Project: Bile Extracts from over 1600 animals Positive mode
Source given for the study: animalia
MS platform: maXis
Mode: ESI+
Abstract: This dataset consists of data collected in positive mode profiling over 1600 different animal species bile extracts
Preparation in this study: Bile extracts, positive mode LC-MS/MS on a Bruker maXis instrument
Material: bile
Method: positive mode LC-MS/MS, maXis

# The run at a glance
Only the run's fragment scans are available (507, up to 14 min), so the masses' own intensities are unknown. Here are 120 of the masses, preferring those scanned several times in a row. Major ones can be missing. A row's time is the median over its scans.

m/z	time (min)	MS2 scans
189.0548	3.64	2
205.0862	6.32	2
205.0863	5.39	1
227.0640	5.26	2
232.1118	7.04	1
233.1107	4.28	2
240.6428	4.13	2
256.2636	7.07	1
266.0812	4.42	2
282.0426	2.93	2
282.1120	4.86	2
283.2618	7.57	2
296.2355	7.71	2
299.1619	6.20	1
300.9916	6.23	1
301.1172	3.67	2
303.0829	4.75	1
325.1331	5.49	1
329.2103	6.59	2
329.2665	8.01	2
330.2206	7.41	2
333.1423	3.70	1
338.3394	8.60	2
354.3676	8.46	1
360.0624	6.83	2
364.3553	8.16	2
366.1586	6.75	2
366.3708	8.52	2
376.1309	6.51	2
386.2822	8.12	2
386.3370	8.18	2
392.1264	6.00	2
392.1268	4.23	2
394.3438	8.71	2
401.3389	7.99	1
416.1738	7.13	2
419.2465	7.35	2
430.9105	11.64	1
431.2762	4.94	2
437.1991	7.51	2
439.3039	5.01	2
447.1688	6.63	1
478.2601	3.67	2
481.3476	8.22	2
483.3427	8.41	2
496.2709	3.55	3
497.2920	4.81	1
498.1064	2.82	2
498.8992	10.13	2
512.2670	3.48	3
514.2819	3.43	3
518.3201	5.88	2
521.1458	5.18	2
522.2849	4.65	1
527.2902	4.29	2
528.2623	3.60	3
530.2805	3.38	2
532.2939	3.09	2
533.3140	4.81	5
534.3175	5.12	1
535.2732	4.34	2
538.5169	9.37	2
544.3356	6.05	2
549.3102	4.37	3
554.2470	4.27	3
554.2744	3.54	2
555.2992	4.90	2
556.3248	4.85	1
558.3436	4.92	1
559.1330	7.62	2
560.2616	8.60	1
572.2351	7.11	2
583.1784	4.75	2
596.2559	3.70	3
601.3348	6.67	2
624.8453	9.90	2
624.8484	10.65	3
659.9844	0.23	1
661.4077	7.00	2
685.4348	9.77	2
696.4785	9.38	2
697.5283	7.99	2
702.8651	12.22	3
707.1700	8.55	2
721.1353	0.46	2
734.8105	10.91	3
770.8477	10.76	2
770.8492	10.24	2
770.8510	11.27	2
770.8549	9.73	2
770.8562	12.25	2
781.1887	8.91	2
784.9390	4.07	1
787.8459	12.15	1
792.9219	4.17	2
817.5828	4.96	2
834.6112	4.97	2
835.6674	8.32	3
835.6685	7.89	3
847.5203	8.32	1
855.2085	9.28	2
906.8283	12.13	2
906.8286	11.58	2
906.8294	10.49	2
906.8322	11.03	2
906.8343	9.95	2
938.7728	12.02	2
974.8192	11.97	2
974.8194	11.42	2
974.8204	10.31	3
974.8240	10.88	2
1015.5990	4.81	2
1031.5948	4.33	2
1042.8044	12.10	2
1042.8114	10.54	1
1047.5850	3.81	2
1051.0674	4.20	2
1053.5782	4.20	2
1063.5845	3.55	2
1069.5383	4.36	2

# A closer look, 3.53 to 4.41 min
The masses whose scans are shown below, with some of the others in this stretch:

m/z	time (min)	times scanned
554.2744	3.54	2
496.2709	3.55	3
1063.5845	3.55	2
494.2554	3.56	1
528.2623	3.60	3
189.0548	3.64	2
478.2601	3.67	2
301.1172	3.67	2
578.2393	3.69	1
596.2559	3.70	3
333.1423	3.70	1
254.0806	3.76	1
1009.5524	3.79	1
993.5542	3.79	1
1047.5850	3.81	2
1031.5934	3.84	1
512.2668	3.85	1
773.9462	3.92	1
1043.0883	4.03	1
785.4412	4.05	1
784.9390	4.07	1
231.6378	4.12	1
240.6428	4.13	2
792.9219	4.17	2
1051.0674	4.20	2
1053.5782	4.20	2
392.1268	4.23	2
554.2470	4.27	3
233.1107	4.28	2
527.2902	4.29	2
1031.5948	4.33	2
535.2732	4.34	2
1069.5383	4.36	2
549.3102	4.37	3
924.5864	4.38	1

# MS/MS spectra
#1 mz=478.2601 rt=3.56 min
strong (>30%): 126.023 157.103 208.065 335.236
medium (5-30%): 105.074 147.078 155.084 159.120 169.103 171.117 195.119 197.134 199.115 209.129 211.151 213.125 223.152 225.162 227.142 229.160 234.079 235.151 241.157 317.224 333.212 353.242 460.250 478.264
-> The ion is C26H40NO5S+. Likely class: Steroids and steroid derivatives.
Peak formulas, by exact mass: m/z 105.074 C5H13S+ | m/z 126.023 C2H8NO3S+ | m/z 157.103 C12H13+ | m/z 159.120 C9H19S+ | m/z 169.103 C10H17S+ | m/z 171.117 C13H15+ | m/z 195.119 C12H19S+ | m/z 199.115 C11H19OS+ | m/z 208.065 C7H14NO4S+ | m/z 211.151 C13H23S+ | m/z 225.162 C17H21+ | m/z 227.142 C16H19O+ | m/z 229.160 C16H21O+ | m/z 241.157 C17H21O+ | m/z 317.224 C24H29+ | m/z 335.236 C24H31O+ | m/z 460.250 C26H38NO4S+ loss of H2O | m/z 478.264 C26H40NO5S+ precursor

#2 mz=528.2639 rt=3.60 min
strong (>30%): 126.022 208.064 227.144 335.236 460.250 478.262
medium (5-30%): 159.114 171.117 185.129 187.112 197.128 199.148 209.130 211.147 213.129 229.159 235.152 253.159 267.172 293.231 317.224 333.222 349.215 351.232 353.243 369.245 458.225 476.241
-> Best ion formula, uncertain: C26H42NO8S+. Likely class: Steroids and steroid derivatives.
Peak formulas, by exact mass: m/z 126.022 C2H8NO3S+ | m/z 171.117 C13H15+ | m/z 187.112 C13H15O+ | m/z 199.148 C15H19+ | m/z 208.064 C7H14NO4S+ | m/z 211.147 C16H19+ | m/z 213.129 C15H17O+ | m/z 227.144 C16H19O+ | m/z 229.159 C16H21O+ | m/z 235.152 C15H23S+ | m/z 253.159 C18H21O+ | m/z 267.172 C19H23O+ | m/z 317.224 C24H29+ | m/z 335.236 C24H31O+ | m/z 349.215 C24H29O2+ | m/z 351.232 C24H31O2+ | m/z 458.225 C22H36NO7S+ loss of C4H6O

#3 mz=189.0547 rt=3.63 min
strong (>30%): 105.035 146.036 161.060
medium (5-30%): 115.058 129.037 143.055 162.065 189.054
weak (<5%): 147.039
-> Losses from the precursor: CO to 161.060. Tentative formulas, best first: C11H9O3+, score 0.91. If C11H9O3+: fragment formulas: 161.060 C10H9O2+, 105.035 C7H5O+. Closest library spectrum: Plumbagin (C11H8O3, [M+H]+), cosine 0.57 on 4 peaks; too weak to name it.

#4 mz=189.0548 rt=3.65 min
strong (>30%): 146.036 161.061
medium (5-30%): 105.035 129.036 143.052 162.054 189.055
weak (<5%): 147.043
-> The ion is C11H9O3+. Likely class: Naphthalenes.
Peak formulas, by exact mass: m/z 105.035 C7H5O+ loss of C4H4O2 | m/z 147.043 C9H7O2+ loss of C2H2O | m/z 161.061 C10H9O2+ loss of CO | m/z 189.055 C11H9O3+ precursor

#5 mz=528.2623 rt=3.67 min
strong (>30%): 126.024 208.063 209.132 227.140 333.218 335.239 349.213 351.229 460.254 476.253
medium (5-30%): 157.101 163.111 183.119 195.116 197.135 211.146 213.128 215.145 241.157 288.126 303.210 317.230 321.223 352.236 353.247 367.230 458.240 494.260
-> Best ion formula, uncertain: C26H42NO8S+.
Peak formulas, by exact mass: m/z 157.101 C12H13+ | m/z 163.111 C11H15O+ | m/z 195.116 C15H15+ | m/z 197.135 C12H21S+ | m/z 208.063 C7H14NO4S+ | m/z 209.132 C16H17+ | m/z 211.146 C16H19+ | m/z 213.128 C15H17O+ | m/z 241.157 C17H21O+ | m/z 303.210 C23H27+ | m/z 349.213 C24H29O2+ | m/z 351.229 C24H31O2+ | m/z 352.236 C16H34NO7+ loss of C10H8OS | m/z 353.247 C24H33O2+

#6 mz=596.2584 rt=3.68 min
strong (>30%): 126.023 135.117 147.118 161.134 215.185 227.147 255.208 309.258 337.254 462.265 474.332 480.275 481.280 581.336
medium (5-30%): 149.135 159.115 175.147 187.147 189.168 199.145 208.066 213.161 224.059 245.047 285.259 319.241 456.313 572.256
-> [M+H]+ of C26H45NO10S2; a weak lead is 3-Sulfocholyltaurine, CC(CCC(=O)NCCS(=O)(=O)O)C1CCC2C3C(O)CC4CC(OS(=O)(=O)O)CCC4(C)C3CC(O)C12C or something close to it. Likely class: Steroids and steroid derivatives. This scan alone may not settle the call.
Candidates for C26H45NO10S2 [M+H]+, with the chance of each: 3-Sulfocholyltaurine, CC(CCC(=O)NCCS(=O)(=O)O)C1CCC2C3C(O)CC4CC(OS(=O)(=O)O)CCC4(C)C3CC(O)C12C: 0.36 | CC(CCC(=O)NCCS(=O)(=O)O)C1CCC2C3C(OS(=O)(=O)O)CC4CC(O)CCC4(C)C3CC(O)C12C: 0.12 | CC(CCC(=O)NCCS(=O)(=O)O)C1CCC2C3C(OS(=O)(=O)O)C(O)C4CC(O)CCC4(C)C3CCC12C: 0.06 | not listed: 0.46
Peak formulas, by exact mass: m/z 126.023 C2H8NO3S+ | m/z 135.117 C10H15+ | m/z 147.118 C11H15+ | m/z 161.134 C12H17+ | m/z 187.147 C14H19+ | m/z 189.168 C11H25S+ | m/z 208.066 C7H14NO4S+ | m/z 215.185 C13H27S+ | m/z 224.059 C7H14NO5S+ | m/z 227.147 C13H23OS+ | m/z 309.258 C23H33+ | m/z 319.241 C24H31+

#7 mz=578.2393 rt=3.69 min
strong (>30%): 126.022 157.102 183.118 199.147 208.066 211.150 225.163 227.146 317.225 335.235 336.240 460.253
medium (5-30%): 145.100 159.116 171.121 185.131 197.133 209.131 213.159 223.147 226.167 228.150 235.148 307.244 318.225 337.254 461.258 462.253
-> Best ion formula, uncertain: C26H44NO9S2+.
Candidates for C26H45NO10S2 [M+H-H2O]+, with the chance of each: 3-Sulfocholyltaurine, CC(CCC(=O)NCCS(=O)(=O)O)C1CCC2C3C(O)CC4CC(OS(=O)(=O)O)CCC4(C)C3CC(O)C12C: 0.11 | not listed: 0.89
Peak formulas, by exact mass: m/z 126.022 C2H8NO3S+ | m/z 145.100 C11H13+ | m/z 157.102 C12H13+ | m/z 159.116 C12H15+ | m/z 171.121 C10H19S+ | m/z 183.118 C14H15+ | m/z 185.131 C14H17+ | m/z 197.133 C15H17+ | m/z 199.147 C15H19+ | m/z 208.066 C7H14NO4S+ | m/z 209.131 C16H17+ | m/z 223.147 C17H19+ | m/z 225.163 C17H21+ | m/z 227.146 C13H23OS+ | m/z 235.148 C18H19+ | m/z 317.225 C24H29+ | m/z 335.235 C24H31O+

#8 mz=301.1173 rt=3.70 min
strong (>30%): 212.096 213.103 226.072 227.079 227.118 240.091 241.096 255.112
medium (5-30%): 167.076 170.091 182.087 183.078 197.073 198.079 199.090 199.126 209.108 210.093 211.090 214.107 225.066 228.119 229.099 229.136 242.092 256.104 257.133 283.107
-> Ion C16H17N2O4+, likely [M+H]+ of C16H16N2O4; structure open.
Peak formulas, by exact mass: m/z 183.078 C8H11N2O3+ loss of C8H6O | m/z 197.073 C12H9N2O+ loss of C4H8O3 | m/z 209.108 C14H13N2+ loss of C2H4O4 | m/z 210.093 C14H12NO+ loss of C2H5NO3 | m/z 213.103 C13H13N2O+ loss of C3H4O3 | m/z 225.066 C13H9N2O2+ loss of C3H8O2 | m/z 227.118 C14H15N2O+ loss of C2H2O3 | m/z 229.099 C13H13N2O2+ loss of C3H4O2 | m/z 229.136 C14H17N2O+ loss of C2O3 | m/z 241.096 C14H13N2O2+ loss of C2H4O2 | m/z 255.112 C15H15N2O2+ loss of CH2O2 | m/z 283.107 C16H15N2O3+ loss of H2O

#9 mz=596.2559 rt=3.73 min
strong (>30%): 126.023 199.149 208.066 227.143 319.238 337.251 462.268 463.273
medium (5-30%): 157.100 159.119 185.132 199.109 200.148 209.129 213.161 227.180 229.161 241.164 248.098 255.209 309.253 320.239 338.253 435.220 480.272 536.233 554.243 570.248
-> [M+H]+ of C26H45NO10S2; a weak lead is 3-Sulfocholyltaurine, CC(CCC(=O)NCCS(=O)(=O)O)C1CCC2C3C(O)CC4CC(OS(=O)(=O)O)CCC4(C)C3CC(O)C12C or something close to it. Likely class: Steroids and steroid derivatives.
Candidates for C26H45NO10S2 [M+H]+, with the chance of each: 3-Sulfocholyltaurine, CC(CCC(=O)NCCS(=O)(=O)O)C1CCC2C3C(O)CC4CC(OS(=O)(=O)O)CCC4(C)C3CC(O)C12C: 0.40 | CC(CCC(=O)NCCS(=O)(=O)O)C1CCC2C3C(OS(=O)(=O)O)CC4CC(O)CCC4(C)C3CC(O)C12C: 0.13 | CC(CCC(=O)NCCS(=O)(=O)O)C1CCC2C3C(OS(=O)(=O)O)C(O)C4CC(O)CCC4(C)C3CCC12C: 0.06 | not listed: 0.41
Peak formulas, by exact mass: m/z 126.023 C2H8NO3S+ | m/z 159.119 C9H19S+ | m/z 185.132 C14H17+ | m/z 199.149 C15H19+ | m/z 200.148 C11H22NS+ | m/z 208.066 C7H14NO4S+ | m/z 227.143 C16H19O+ | m/z 227.180 C17H23+ | m/z 241.164 C14H25OS+ | m/z 248.098 C10H18NO4S+ | m/z 255.209 C19H27+ | m/z 337.251 C24H33O+ | m/z 536.233 C24H42NO8S2+ loss of C2H4O2 | m/z 554.243 C24H44NO9S2+ loss of C2H2O

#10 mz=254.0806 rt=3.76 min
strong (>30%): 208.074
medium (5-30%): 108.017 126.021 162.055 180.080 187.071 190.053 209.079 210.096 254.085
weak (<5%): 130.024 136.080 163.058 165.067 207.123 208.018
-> Ion C15H12NO3+, likely [M+H]+ of C15H11NO3; structure open.
Peak formulas, by exact mass: m/z 162.055 C9H8NO2+ loss of C6H4O | m/z 180.080 C13H10N+ loss of C2H2O3 | m/z 208.074 C14H10NO+ loss of CH2O2

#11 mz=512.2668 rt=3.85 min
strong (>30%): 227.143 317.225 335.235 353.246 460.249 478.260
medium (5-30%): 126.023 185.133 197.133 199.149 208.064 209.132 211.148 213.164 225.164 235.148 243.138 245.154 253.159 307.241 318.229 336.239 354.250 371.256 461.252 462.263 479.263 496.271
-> Best ion formula, uncertain: C26H42NO7S+. Likely class: Steroids and steroid derivatives.
Peak formulas, by exact mass: m/z 126.023 C2H8NO3S+ | m/z 185.133 C14H17+ | m/z 197.133 C15H17+ | m/z 199.149 C15H19+ | m/z 208.064 C7H14NO4S+ | m/z 209.132 C16H17+ | m/z 211.148 C16H19+ | m/z 213.164 C16H21+ | m/z 225.164 C17H21+ | m/z 227.143 C16H19O+ | m/z 235.148 C18H19+ | m/z 243.138 C16H19O2+ | m/z 245.154 C16H21O2+ | m/z 253.159 C18H21O+ | m/z 307.241 C23H31+ | m/z 317.225 C24H29+ | m/z 335.235 C24H31O+ | m/z 353.246 C24H33O2+ | m/z 371.256 C24H35O3+ loss of C2H7NO4S

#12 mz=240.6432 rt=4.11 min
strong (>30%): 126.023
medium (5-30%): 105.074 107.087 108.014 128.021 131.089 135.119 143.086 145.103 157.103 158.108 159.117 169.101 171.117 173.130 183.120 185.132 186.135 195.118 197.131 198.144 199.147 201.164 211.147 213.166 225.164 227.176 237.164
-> Unknown.

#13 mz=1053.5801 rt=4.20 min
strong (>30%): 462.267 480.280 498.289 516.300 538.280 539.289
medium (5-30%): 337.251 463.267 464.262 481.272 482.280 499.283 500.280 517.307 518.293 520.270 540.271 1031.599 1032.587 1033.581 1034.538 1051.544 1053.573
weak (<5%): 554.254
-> The ion is C52H90N2NaO14S2+. Likely class: Steroids and steroid derivatives.

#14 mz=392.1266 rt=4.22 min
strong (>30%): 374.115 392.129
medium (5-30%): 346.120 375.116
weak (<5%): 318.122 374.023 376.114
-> Losses from the precursor: H2O to 374.115, CH2O2 to 346.120. Tentative formulas, best first: C18H22N3O5S+, score 0.51; C24H19NNaO3+, score 0.48. If right, neutral C18H21N3O5S, [M+H]+. If C18H22N3O5S+: fragments: 374.115 C18H20N3O4S+, 346.120 C17H20N3O3S+.

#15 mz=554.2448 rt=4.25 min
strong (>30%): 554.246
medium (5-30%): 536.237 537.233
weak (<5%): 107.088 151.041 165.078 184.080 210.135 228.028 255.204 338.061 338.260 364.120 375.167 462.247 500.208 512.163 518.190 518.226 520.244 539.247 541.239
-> Best ion formula, uncertain: C29H36N3O8+. This scan alone may not settle the call.
Peak formulas, by exact mass: m/z 210.135 C8H20NO5+ | m/z 338.061 C13H12N3O8+ | m/z 338.260 C22H32N3+ | m/z 364.120 C21H18NO5+ loss of C8H18N2O3 | m/z 500.208 C25H30N3O8+ loss of C4H6 | m/z 518.226 C29H32N3O6+ loss of 2 H2O | m/z 536.237 C29H34N3O7+ loss of H2O | m/z 554.246 C29H36N3O8+ precursor

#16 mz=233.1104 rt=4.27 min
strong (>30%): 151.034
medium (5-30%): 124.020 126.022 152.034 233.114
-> Likely N-Cyclohexyl-1,3-benzothiazol-2-amine, c1ccc2sc(NC3CCCCC3)nc2c1 (C13H16N2S, [M+H]+). Likely class: Benzothiazoles. This scan alone may not settle the call.
Candidates for C13H16N2S [M+H]+, with the chance of each: N-Cyclohexyl-1,3-benzothiazol-2-amine, c1ccc2sc(NC3CCCCC3)nc2c1: 0.72 | not listed: 0.28
Peak formulas, by exact mass: m/z 151.034 C7H7N2S+ loss of C6H10

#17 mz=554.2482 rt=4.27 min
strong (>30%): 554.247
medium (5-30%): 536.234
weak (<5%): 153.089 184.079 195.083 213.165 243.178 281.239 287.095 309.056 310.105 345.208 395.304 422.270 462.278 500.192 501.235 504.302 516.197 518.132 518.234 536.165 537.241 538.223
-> Best ion formula, uncertain: C29H36N3O8+. This scan alone may not settle the call.
Peak formulas, by exact mass: m/z 153.089 C4H13N2O4+ | m/z 213.165 C16H21+ | m/z 345.208 C21H29O4+ | m/z 422.270 C27H36NO3+ loss of C2N2O5 | m/z 518.234 C29H32N3O6+ loss of 2 H2O | m/z 536.234 C29H34N3O7+ loss of H2O | m/z 538.223 C28H32N3O8+ loss of CH4 | m/z 554.247 C29H36N3O8+ precursor

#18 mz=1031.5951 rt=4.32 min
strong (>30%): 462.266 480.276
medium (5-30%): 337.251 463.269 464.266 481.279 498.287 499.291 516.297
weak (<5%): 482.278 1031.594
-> The ion is C52H91N2O14S2+. Likely class: Steroids and steroid derivatives.

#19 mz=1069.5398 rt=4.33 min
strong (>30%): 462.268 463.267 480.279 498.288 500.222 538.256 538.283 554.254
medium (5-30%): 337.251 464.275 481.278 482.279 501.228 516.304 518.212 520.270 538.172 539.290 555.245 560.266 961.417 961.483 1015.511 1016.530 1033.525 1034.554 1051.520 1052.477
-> The ion is C52H90KN2O14S2+. This ion alone may not settle the call.
Peak formulas, by exact mass: m/z 1015.511 C52H84KN2O11S2+ loss of 3 H2O | m/z 1016.530 C49H87KNO14S2+ loss of C3H3N | m/z 1033.525 C52H86KN2O12S2+ loss of 2 H2O

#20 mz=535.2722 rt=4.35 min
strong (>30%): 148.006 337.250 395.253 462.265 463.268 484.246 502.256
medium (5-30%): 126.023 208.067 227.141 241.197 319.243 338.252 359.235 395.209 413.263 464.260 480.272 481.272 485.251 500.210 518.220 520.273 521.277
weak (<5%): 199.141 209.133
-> The ion is C27H44NaO7S+. This ion alone may not settle the call.
Peak formulas, by exact mass: m/z 395.253 C24H36NaO3+ loss of C3H8O4S | m/z 413.263 C24H38NaO4+ loss of C3H6O3S

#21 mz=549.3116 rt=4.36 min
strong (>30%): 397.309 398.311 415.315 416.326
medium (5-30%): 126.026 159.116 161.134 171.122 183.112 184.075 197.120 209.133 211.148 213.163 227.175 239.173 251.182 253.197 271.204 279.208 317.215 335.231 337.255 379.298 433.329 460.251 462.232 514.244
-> The ion is C27H49O9S+. This scan alone may not settle the call. Some main peaks are unassigned, so the spectrum may be mixed.

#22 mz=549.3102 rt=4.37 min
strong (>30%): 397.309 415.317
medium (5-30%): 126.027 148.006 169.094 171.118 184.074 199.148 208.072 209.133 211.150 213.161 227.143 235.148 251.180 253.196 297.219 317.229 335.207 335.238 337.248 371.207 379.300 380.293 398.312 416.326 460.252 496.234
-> The ion is C27H49O9S+. Some main peaks are unassigned, so the spectrum may be mixed.

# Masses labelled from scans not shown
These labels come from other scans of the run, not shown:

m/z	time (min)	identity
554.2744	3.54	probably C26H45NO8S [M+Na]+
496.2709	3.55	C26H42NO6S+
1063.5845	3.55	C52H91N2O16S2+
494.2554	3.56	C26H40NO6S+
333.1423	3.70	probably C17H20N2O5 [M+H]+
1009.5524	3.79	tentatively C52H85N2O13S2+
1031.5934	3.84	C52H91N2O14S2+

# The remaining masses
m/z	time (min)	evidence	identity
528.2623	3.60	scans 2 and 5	tentatively C26H42NO8S+
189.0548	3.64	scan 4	C11H9O3+
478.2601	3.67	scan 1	C26H40NO5S+
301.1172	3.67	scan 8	probably C16H16N2O4 [M+H]+
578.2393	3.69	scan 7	tentatively C26H44NO9S2+
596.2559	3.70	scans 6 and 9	tentatively 3-Sulfocholyltaurine or an isomer, C26H45NO10S2 [M+H]+
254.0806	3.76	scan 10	probably C15H11NO3 [M+H]+
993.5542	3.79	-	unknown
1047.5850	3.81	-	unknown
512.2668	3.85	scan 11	tentatively C26H42NO7S+
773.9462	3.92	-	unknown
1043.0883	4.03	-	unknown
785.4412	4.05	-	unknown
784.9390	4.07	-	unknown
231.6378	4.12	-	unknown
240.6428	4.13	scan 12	unknown
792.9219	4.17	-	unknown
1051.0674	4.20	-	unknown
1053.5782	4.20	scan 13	C52H90N2NaO14S2+
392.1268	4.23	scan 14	unknown
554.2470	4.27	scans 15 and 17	tentatively C29H36N3O8+
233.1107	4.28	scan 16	likely N-Cyclohexyl-1,3-benzothiazol-2-amine, C13H16N2S [M+H]+, usually a lab contaminant
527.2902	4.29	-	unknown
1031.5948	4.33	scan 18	C52H91N2O14S2+
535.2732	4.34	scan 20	probably C27H44NaO7S+
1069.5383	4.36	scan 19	probably C52H90KN2O14S2+
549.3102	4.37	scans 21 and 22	probably C27H49O9S+ (the spectrum may be mixed)
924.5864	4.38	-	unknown